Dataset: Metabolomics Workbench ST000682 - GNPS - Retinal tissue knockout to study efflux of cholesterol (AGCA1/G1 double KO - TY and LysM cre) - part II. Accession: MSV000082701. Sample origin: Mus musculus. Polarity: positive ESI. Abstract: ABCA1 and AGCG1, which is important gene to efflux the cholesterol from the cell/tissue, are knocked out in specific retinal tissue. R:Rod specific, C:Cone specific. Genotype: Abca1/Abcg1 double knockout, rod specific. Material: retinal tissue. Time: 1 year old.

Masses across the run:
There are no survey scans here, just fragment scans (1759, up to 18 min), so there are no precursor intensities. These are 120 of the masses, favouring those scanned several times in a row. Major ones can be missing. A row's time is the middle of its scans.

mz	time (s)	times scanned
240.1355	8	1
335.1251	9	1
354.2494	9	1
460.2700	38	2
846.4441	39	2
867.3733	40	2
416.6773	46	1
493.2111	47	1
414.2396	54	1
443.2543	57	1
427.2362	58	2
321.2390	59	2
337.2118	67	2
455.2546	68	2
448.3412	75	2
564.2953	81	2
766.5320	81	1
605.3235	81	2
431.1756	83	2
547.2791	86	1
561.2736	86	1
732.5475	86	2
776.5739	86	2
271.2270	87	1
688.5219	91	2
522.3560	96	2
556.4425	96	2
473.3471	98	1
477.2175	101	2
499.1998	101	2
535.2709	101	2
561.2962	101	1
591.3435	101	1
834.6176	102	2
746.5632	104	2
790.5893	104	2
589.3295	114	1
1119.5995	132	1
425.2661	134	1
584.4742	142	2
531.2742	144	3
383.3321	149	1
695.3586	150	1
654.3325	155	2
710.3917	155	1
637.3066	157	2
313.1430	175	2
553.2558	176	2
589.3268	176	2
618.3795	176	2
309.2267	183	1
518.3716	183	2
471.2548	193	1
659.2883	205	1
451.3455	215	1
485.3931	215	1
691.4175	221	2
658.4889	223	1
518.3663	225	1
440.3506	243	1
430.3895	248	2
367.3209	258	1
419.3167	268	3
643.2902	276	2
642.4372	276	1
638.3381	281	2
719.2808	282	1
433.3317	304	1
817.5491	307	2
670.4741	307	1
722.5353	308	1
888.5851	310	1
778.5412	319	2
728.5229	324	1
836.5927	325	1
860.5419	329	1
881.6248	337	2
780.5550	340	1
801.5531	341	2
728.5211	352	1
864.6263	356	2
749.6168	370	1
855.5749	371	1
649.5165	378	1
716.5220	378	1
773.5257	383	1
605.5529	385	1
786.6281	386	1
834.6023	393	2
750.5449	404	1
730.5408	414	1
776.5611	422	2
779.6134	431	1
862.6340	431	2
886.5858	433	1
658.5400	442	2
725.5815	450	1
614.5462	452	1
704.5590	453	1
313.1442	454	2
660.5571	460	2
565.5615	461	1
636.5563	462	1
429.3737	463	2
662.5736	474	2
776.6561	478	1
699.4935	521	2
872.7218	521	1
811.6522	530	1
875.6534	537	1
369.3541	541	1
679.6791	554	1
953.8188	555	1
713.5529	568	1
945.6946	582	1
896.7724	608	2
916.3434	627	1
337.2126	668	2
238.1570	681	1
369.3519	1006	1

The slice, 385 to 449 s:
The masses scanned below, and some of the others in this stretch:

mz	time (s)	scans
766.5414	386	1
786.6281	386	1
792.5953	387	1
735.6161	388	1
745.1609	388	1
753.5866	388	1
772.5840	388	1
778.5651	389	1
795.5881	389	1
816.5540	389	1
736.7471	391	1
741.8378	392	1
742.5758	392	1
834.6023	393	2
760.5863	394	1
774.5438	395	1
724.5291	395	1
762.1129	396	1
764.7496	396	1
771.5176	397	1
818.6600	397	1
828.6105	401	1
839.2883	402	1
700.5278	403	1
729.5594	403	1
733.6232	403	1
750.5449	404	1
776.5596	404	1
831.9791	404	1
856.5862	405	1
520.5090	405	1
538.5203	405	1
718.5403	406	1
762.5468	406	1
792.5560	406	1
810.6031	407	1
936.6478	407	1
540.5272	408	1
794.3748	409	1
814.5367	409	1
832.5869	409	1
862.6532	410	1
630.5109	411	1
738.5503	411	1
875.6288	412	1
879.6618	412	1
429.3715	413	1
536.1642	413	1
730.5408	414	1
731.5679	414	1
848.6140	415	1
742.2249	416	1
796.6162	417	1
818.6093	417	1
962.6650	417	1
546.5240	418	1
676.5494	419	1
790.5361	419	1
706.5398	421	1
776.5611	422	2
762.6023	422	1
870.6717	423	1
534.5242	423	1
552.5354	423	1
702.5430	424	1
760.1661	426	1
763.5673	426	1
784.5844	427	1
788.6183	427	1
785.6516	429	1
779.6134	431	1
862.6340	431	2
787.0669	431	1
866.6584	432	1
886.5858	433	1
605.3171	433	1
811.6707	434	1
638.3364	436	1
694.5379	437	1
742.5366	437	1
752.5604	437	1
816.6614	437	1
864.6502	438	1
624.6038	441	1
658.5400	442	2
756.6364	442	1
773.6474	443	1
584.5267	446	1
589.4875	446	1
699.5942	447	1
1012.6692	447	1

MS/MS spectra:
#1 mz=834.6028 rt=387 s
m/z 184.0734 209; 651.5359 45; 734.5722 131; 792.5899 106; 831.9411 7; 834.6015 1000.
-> Level 3: PC 40:6 | C48H84NO8P | [M+H]+.
Peaks:
- 184.0734: C5H15NO4P+
- 792.5899: C46H83NO7P+ loss of C2H2O
- 834.6015: C48H85NO8P+ precursor

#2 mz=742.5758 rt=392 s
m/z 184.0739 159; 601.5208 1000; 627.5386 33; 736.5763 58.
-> Formula candidates: C42H81NO7P+ 0.74. If right, neutral C42H80NO7P, [M+H]+. If C42H81NO7P+: assigned ions: 601.5208 C39H69O4+, 184.0739 C5H15NO4P+.

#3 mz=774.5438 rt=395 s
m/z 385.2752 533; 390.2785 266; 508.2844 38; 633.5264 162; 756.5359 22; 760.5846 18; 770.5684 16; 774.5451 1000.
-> C45H77NO7P+; most likely C45H76NO7P as [M+H]+. No structure assigned. Estimated probability 1.00. Class: Glycerophospholipids.
Peaks:
- 385.2752: C25H37O3+
- 508.2844: C27H43NO6P+
- 633.5264: C43H69O3+
- 756.5359: C45H75NO6P+ loss of H2O
- 774.5451: C45H77NO7P+ precursor

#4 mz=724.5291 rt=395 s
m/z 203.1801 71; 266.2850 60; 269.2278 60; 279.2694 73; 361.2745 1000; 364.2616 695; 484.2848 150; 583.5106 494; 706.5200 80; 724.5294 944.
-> Composition C41H75NO7P+; not identified further. Estimated probability 1.00.
Peaks:
- 203.1801: C15H23+
- 266.2850: C18H36N+
- 269.2278: C20H29+
- 279.2694: C19H35O+
- 361.2745: C23H37O3+
- 364.2616: C18H39NO4P+
- 484.2848: C25H43NO6P+
- 583.5106: C39H67O3+
- 706.5200: C41H73NO6P+ loss of H2O
- 724.5294: C41H75NO7P+ precursor

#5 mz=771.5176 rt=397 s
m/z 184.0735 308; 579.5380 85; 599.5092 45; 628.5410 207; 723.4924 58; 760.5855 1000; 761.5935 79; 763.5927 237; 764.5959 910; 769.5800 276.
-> Ion formula probably C45H73NO7P+. What was isolated is the M+1 isotope of that ion.

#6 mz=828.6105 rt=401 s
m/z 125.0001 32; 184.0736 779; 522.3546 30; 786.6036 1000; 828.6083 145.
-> C46H87NO9P+; most likely C46H86NO9P as [M+H]+. No structure assigned. Estimated probability 0.79.
Peaks:
- 184.0736: C5H15NO4P+
- 786.6036: C44H85NO8P+ loss of C2H2O
- 828.6083: C46H87NO9P+ precursor

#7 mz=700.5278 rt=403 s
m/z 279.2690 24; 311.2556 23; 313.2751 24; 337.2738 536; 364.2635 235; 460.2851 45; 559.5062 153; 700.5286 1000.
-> Composition C39H75NO7P+; not identified further. Estimated probability 1.00. Class: Glycerophospholipids.
Peaks:
- 279.2690: C19H35O+
- 313.2751: C19H37O3+
- 337.2738: C21H37O3+
- 460.2851: C23H43NO6P+
- 700.5286: C39H75NO7P+ precursor

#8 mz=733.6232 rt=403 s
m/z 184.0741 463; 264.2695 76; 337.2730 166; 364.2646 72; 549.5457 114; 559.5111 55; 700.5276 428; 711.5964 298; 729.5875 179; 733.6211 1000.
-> Lipid: SM 36:0;O2 (C41H85N2O6P, [M+H]+).
Peaks:
- 184.0741: C5H15NO4P+
- 264.2695: C18H34N+
- 337.2730: C21H37O3+
- 733.6211: C41H86N2O6P+ precursor

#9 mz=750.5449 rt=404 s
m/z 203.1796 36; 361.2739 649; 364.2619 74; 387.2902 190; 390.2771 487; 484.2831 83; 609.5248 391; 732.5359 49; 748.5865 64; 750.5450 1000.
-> C43H77NO7P+; most likely C43H76NO7P as [M+H]+. No structure assigned. Estimated probability 0.99.
Peaks:
- 203.1796: C15H23+
- 361.2739: C23H37O3+
- 364.2619: C18H39NO4P+
- 387.2902: C25H39O3+
- 390.2771: C20H41NO4P+
- 484.2831: C25H43NO6P+
- 609.5248: C41H69O3+
- 732.5359: C43H75NO6P+ loss of H2O
- 750.5450: C43H77NO7P+ precursor

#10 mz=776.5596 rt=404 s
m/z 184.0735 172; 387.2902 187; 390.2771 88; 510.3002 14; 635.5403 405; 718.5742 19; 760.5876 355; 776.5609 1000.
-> Ion formula probably C45H79NO7P+. This scan alone may not settle the call. Estimated probability 0.71.
Peaks:
- 184.0735: C5H15NO4P+
- 387.2902: C25H39O3+
- 390.2771: C20H41NO4P+
- 635.5403: C43H71O3+
- 776.5609: C45H79NO7P+ precursor

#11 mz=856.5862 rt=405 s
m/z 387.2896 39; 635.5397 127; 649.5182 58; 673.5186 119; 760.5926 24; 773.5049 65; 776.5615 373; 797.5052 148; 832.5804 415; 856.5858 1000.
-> Ion formula probably C48H84NNaO8P+. This scan alone may not settle the call. Estimated probability 0.87.

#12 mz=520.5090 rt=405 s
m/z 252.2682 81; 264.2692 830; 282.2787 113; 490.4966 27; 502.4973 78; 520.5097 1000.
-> Composition C34H66NO2+; not identified further. Estimated probability 1.00.
Peaks:
- 252.2682: C17H34N+
- 264.2692: C18H34N+
- 282.2787: C18H36NO+
- 502.4973: C34H64NO+ loss of H2O
- 520.5097: C34H66NO2+ precursor

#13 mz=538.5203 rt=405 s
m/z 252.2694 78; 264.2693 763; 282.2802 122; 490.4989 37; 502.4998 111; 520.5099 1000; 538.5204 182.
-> [M+H]+ of Cer 18:1;O2/16:0, C34H67NO3 (rule-based lipid annotation).
Peaks:
- 252.2694: C17H34N+
- 264.2693: C18H34N+
- 282.2802: C18H36NO+
- 502.4998: C34H64NO+ loss of 2 H2O
- 520.5099: C34H66NO2+ loss of H2O
- 538.5204: C34H68NO3+ precursor

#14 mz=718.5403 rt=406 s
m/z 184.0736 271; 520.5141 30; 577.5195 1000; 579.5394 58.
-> Composition C39H77NO8P+; not identified further. Estimated probability 1.00.
Peaks:
- 184.0736: C5H15NO4P+
- 577.5195: C37H69O4+

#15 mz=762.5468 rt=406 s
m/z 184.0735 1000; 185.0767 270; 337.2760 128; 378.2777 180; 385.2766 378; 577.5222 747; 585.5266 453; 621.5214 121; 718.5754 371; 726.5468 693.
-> Ion formula probably C44H77NO7P+. This scan alone may not settle the call. Estimated probability 0.70.
Peaks:
- 184.0735: C5H15NO4P+
- 337.2760: C21H37O3+
- 378.2777: C19H41NO4P+
- 577.5222: C37H69O4+
- 585.5266: C39H69O3+

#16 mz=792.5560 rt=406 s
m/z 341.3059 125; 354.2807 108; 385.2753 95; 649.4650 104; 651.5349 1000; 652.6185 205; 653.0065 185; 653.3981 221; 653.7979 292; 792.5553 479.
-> Level 3: PE 40:6 | C45H78NO8P | [M+H]+.
Peaks:
- 341.3059: C21H41O3+
- 354.2807: C24H36NO+
- 385.2753: C25H37O3+
- 792.5553: C45H79NO8P+ precursor

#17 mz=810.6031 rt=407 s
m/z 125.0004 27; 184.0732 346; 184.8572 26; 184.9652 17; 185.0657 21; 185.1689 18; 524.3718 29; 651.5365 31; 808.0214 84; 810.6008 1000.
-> [M+H]+ of PC 38:4, C46H84NO8P (rule-based lipid annotation).
Peaks:
- 125.0004: C2H6O4P+
- 184.0732: C5H15NO4P+
- 524.3718: C26H55NO7P+
- 810.6008: C46H85NO8P+ precursor

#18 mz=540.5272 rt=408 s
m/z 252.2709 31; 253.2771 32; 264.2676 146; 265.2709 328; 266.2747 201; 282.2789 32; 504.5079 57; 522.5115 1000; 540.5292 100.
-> Composition C34H68NO3+; not identified further. What was isolated is the M+2 isotope of that ion.

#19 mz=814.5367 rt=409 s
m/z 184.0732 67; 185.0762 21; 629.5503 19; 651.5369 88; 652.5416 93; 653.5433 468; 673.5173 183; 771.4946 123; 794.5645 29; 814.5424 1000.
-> Comes out with scan 16, and together they fit one molecule, C45H78NO8P, as [M+H]+ there and [M+Na]+ here. The ion is then C45H78NNaO8P+.
Peaks:
- 673.5173: C43H70NaO4+
- 771.4946: C43H73NaO8P+ loss of C2H5N
- 814.5424: C45H78NNaO8P+ precursor

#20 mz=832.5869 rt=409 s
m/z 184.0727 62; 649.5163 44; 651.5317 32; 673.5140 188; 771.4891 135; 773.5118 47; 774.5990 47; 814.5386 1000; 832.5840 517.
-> Comes out with scan 17, and the two masses fit one molecule, C46H84NO8P, as [M+H]+ there and [M+Na]+ here. So this ion is probably C46H84NNaO8P+.

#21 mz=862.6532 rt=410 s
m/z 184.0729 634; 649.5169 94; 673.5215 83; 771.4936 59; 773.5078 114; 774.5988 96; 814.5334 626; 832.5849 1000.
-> Ion formula probably C47H93NO10P+.

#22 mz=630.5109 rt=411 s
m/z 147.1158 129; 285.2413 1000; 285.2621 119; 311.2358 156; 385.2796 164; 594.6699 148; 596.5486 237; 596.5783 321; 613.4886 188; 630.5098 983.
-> Composition C39H68NO5+; not identified further.

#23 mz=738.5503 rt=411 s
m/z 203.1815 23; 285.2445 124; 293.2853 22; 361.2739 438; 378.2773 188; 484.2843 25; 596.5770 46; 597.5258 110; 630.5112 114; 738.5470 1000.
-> Formula candidates: C40H77NNaO9+ 0.15.

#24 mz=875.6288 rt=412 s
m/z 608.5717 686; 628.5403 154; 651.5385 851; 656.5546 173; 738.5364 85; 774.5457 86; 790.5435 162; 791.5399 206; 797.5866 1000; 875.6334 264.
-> Tentatively the lipid PC 42:8 (C50H84NO8P, [M+NH4]+). Estimated probability 0.57.
Peaks:
- 774.5457: C45H77NO7P+
- 797.5866: C49H82O6P+ loss of CH6N2O2
- 875.6334: C50H88N2O8P+ precursor

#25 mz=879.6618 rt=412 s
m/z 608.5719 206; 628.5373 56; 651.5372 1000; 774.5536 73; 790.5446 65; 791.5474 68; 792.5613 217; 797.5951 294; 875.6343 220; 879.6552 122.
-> Ion formula probably C50H92N2O8P+. Another ion of the same compound would help confirm this. Estimated probability 0.61.

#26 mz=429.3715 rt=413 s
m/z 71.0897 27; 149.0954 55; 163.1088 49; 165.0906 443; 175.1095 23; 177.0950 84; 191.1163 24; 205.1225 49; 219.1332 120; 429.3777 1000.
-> Formula candidates: C29H49O2+ 0.09.

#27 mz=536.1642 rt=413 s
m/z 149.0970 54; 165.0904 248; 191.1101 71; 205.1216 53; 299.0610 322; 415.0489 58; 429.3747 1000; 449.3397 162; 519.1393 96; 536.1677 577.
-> Reads as siloxane background ion. This scan alone may not settle the call. Estimated probability 0.90.

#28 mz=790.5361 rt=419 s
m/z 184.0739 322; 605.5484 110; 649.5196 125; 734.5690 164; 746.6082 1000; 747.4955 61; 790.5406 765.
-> Ion formula probably C43H78NNaO8P+. This scan alone may not settle the call.

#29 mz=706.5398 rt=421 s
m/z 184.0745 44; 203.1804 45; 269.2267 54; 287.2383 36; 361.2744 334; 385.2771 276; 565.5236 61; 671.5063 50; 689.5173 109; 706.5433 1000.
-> Composition C45H72NO5+; not identified further. Estimated probability 0.99. Class: Glycerolipids.
Peaks:
- 203.1804: C15H23+
- 269.2267: C20H29+
- 287.2383: C20H31O+
- 361.2744: C23H37O3+
- 385.2771: C28H35N+•
- 565.5236: C39H67NO+•
- 671.5063: C45H67O4+ loss of H2O + NH3
- 689.5173: C45H69O5+ loss of NH3
- 706.5433: C45H72NO5+ precursor

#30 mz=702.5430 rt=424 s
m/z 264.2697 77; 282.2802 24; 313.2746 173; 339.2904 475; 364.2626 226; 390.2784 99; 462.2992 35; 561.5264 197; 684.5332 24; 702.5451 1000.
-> Composition C39H77NO7P+; not identified further. Estimated probability 1.00.
Peaks:
- 264.2697: C18H34N+
- 282.2802: C18H36NO+
- 313.2746: C19H37O3+
- 339.2904: C21H39O3+
- 390.2784: C20H41NO4P+
- 462.2992: C23H45NO6P+
- 561.5264: C37H69O3+
- 684.5332: C39H75NO6P+ loss of H2O
- 702.5451: C39H77NO7P+ precursor

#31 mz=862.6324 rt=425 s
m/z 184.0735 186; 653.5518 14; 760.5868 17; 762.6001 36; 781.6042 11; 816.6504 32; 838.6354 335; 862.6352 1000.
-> Level 3: PC 42:6 | C50H88NO8P | [M+H]+.
Peaks:
- 184.0735: C5H15NO4P+
- 862.6352: C50H89NO8P+ precursor

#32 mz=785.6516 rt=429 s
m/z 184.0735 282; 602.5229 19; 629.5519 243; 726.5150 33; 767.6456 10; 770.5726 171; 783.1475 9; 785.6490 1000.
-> SM 40:2;O2, C45H89N2O6P, [M+H]+; sphingomyelin by its class-specific fragments.
Peaks:
- 184.0735: C5H15NO4P+
- 785.6490: C45H90N2O6P+ precursor

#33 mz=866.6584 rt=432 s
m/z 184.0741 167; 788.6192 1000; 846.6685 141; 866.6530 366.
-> Tentatively the lipid PC 42:5 (C50H90NO8P, [M+H]+). What was isolated is the M+2 isotope of that ion. Estimated probability 0.58.

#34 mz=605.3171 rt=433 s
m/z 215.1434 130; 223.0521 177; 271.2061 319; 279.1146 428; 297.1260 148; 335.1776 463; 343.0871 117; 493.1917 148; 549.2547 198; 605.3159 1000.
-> Tentative: Bis (2,4-di-tert-butylphenyl) pentaerythritol diphosphite (C33H50O6P2, [M+H]+), CC(C)(C)c1ccc(OP2OCC3(CO2)COP(Oc2ccc(C(C)(C)C)cc2C(C)(C)C)OC3)c(C(C)(C)C)c1, or a close isomer.
Peaks:
- 215.1434: C15H19O+
- 223.0521: C11H12O3P+
- 271.2061: C19H27O+
- 279.1146: C15H20O3P+
- 335.1776: C19H28O3P+
- 605.3159: C33H51O6P2+ precursor

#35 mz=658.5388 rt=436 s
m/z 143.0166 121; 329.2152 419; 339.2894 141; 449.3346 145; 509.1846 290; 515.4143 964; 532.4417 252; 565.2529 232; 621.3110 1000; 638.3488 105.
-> Ion formula probably C41H72NO5+. This scan alone may not settle the call. Some main peaks are unassigned, so the spectrum may be mixed.

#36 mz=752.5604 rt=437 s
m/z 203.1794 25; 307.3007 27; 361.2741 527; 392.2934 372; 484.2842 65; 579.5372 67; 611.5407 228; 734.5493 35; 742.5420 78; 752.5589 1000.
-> Lipid PE O-38:5 (C43H78NO7P, [M+H]+); chains and positions are not fixed. Estimated probability 0.98.
Peaks:
- 203.1794: C15H23+
- 307.3007: C21H39O+
- 361.2741: C23H37O3+
- 392.2934: C20H43NO4P+
- 484.2842: C25H43NO6P+
- 579.5372: C37H71O4+
- 611.5407: C41H71O3+
- 734.5493: C43H77NO6P+ loss of H2O
- 752.5589: C43H79NO7P+ precursor

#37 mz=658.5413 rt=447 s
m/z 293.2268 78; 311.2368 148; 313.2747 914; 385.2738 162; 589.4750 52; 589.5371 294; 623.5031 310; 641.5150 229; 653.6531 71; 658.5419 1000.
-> Level 3: DG 16:0_22:6 | C41H68O5 | [M+NH4]+.
Peaks:
- 293.2268: C22H29+
- 311.2368: C22H31O+
- 313.2747: C19H37O3+
- 385.2738: C25H37O3+
- 623.5031: C41H67O4+ loss of H2O + NH3
- 641.5150: C41H69O5+ loss of NH3
- 658.5419: C41H72NO5+ precursor

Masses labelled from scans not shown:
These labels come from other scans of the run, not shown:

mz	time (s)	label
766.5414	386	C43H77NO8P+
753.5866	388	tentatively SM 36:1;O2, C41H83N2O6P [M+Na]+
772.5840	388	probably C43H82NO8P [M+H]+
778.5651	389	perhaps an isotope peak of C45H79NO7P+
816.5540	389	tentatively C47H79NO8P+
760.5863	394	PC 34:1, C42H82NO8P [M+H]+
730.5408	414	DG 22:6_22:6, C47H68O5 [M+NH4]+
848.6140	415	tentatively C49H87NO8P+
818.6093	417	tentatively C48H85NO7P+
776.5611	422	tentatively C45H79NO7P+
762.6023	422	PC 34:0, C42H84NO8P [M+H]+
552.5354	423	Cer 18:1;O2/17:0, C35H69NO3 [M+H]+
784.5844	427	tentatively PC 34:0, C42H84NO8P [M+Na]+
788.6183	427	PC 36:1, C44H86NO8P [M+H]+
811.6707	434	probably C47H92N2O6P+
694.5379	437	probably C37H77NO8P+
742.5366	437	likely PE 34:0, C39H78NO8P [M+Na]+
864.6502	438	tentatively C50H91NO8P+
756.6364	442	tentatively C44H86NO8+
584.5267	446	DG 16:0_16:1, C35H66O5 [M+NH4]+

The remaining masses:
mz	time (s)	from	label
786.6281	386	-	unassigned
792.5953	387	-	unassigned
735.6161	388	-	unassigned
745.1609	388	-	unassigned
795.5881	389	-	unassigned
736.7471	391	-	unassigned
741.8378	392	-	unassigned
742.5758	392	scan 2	unassigned
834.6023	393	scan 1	PC 40:6, C48H84NO8P [M+H]+
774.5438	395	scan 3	probably C45H76NO7P [M+H]+
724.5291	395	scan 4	C41H75NO7P+
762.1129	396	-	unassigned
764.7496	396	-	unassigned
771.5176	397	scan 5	perhaps an isotope peak of C45H73NO7P+
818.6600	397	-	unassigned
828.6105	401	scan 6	probably C46H86NO9P [M+H]+
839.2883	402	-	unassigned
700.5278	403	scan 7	C39H75NO7P+
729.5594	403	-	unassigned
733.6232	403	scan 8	SM 36:0;O2, C41H85N2O6P [M+H]+
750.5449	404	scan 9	probably C43H76NO7P [M+H]+
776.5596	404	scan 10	tentatively C45H79NO7P+
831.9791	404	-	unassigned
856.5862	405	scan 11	tentatively C48H84NNaO8P+
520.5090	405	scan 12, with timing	probably [M+H-H2O]+ of the molecule that gives 538.5203 (Cer 18:1;O2/16:0)
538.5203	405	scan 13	Cer 18:1;O2/16:0, C34H67NO3 [M+H]+
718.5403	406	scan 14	C39H77NO8P+
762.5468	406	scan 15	tentatively C44H77NO7P+
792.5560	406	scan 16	PE 40:6, C45H78NO8P [M+H]+
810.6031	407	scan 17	PC 38:4, C46H84NO8P [M+H]+
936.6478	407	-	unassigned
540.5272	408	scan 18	perhaps an isotope peak of C34H68NO3+
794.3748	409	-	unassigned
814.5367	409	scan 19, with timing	probably [M+Na]+ of the molecule that gives 792.5560 (PE 40:6)
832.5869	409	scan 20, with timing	probably [M+Na]+ of the molecule that gives 810.6031 (PC 38:4)
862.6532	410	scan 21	tentatively C47H93NO10P+
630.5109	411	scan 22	probably C39H68NO5+
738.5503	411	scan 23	unassigned
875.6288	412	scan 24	tentatively PC 42:8, C50H84NO8P [M+NH4]+
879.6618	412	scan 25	tentatively C50H92N2O8P+
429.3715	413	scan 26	unassigned
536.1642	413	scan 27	probably a siloxane background ion
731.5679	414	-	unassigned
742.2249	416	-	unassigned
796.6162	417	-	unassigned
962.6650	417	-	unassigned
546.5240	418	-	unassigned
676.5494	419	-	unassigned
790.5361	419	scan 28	tentatively C43H78NNaO8P+
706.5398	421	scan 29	C45H72NO5+
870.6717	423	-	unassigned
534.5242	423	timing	probably [M+H-H2O]+ of the molecule that gives 552.5354 (Cer 18:1;O2/17:0)
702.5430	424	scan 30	C39H77NO7P+
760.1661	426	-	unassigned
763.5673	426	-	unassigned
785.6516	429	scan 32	SM 40:2;O2, C45H89N2O6P [M+H]+
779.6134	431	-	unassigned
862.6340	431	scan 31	PC 42:6, C50H88NO8P [M+H]+
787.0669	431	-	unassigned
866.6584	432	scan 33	perhaps an isotope peak of C50H91NO8P+
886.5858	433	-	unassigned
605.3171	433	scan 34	tentatively Bis (2,4-di-tert-butylphenyl) pentaerythritol diphosphite or an isomer, C33H50O6P2 [M+H]+, usually a lab contaminant
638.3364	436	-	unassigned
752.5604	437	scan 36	PE O-38:5, C43H78NO7P [M+H]+
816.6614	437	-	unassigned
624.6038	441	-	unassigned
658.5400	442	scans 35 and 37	DG 16:0_22:6, C41H68O5 [M+NH4]+
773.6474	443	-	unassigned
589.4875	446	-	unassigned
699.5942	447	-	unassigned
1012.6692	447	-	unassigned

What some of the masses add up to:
- At 405 s, 2 masses probably come from one molecule, Cer 18:1;O2/16:0 (C34H67NO3): 538.5203 [M+H]+ and 520.5090 [M+H-H2O]+.
- At 406 s, 2 masses probably come from one molecule, PE 40:6 (C45H78NO8P): 792.5560 [M+H]+ and 814.5367 [M+Na]+.
- At 407 s, 2 masses probably come from one molecule, PC 38:4 (C46H84NO8P): 810.6031 [M+H]+ and 832.5869 [M+Na]+.
- At 423 s, 2 masses probably come from one molecule, Cer 18:1;O2/17:0 (C35H69NO3): 552.5354 [M+H]+ and 534.5242 [M+H-H2O]+.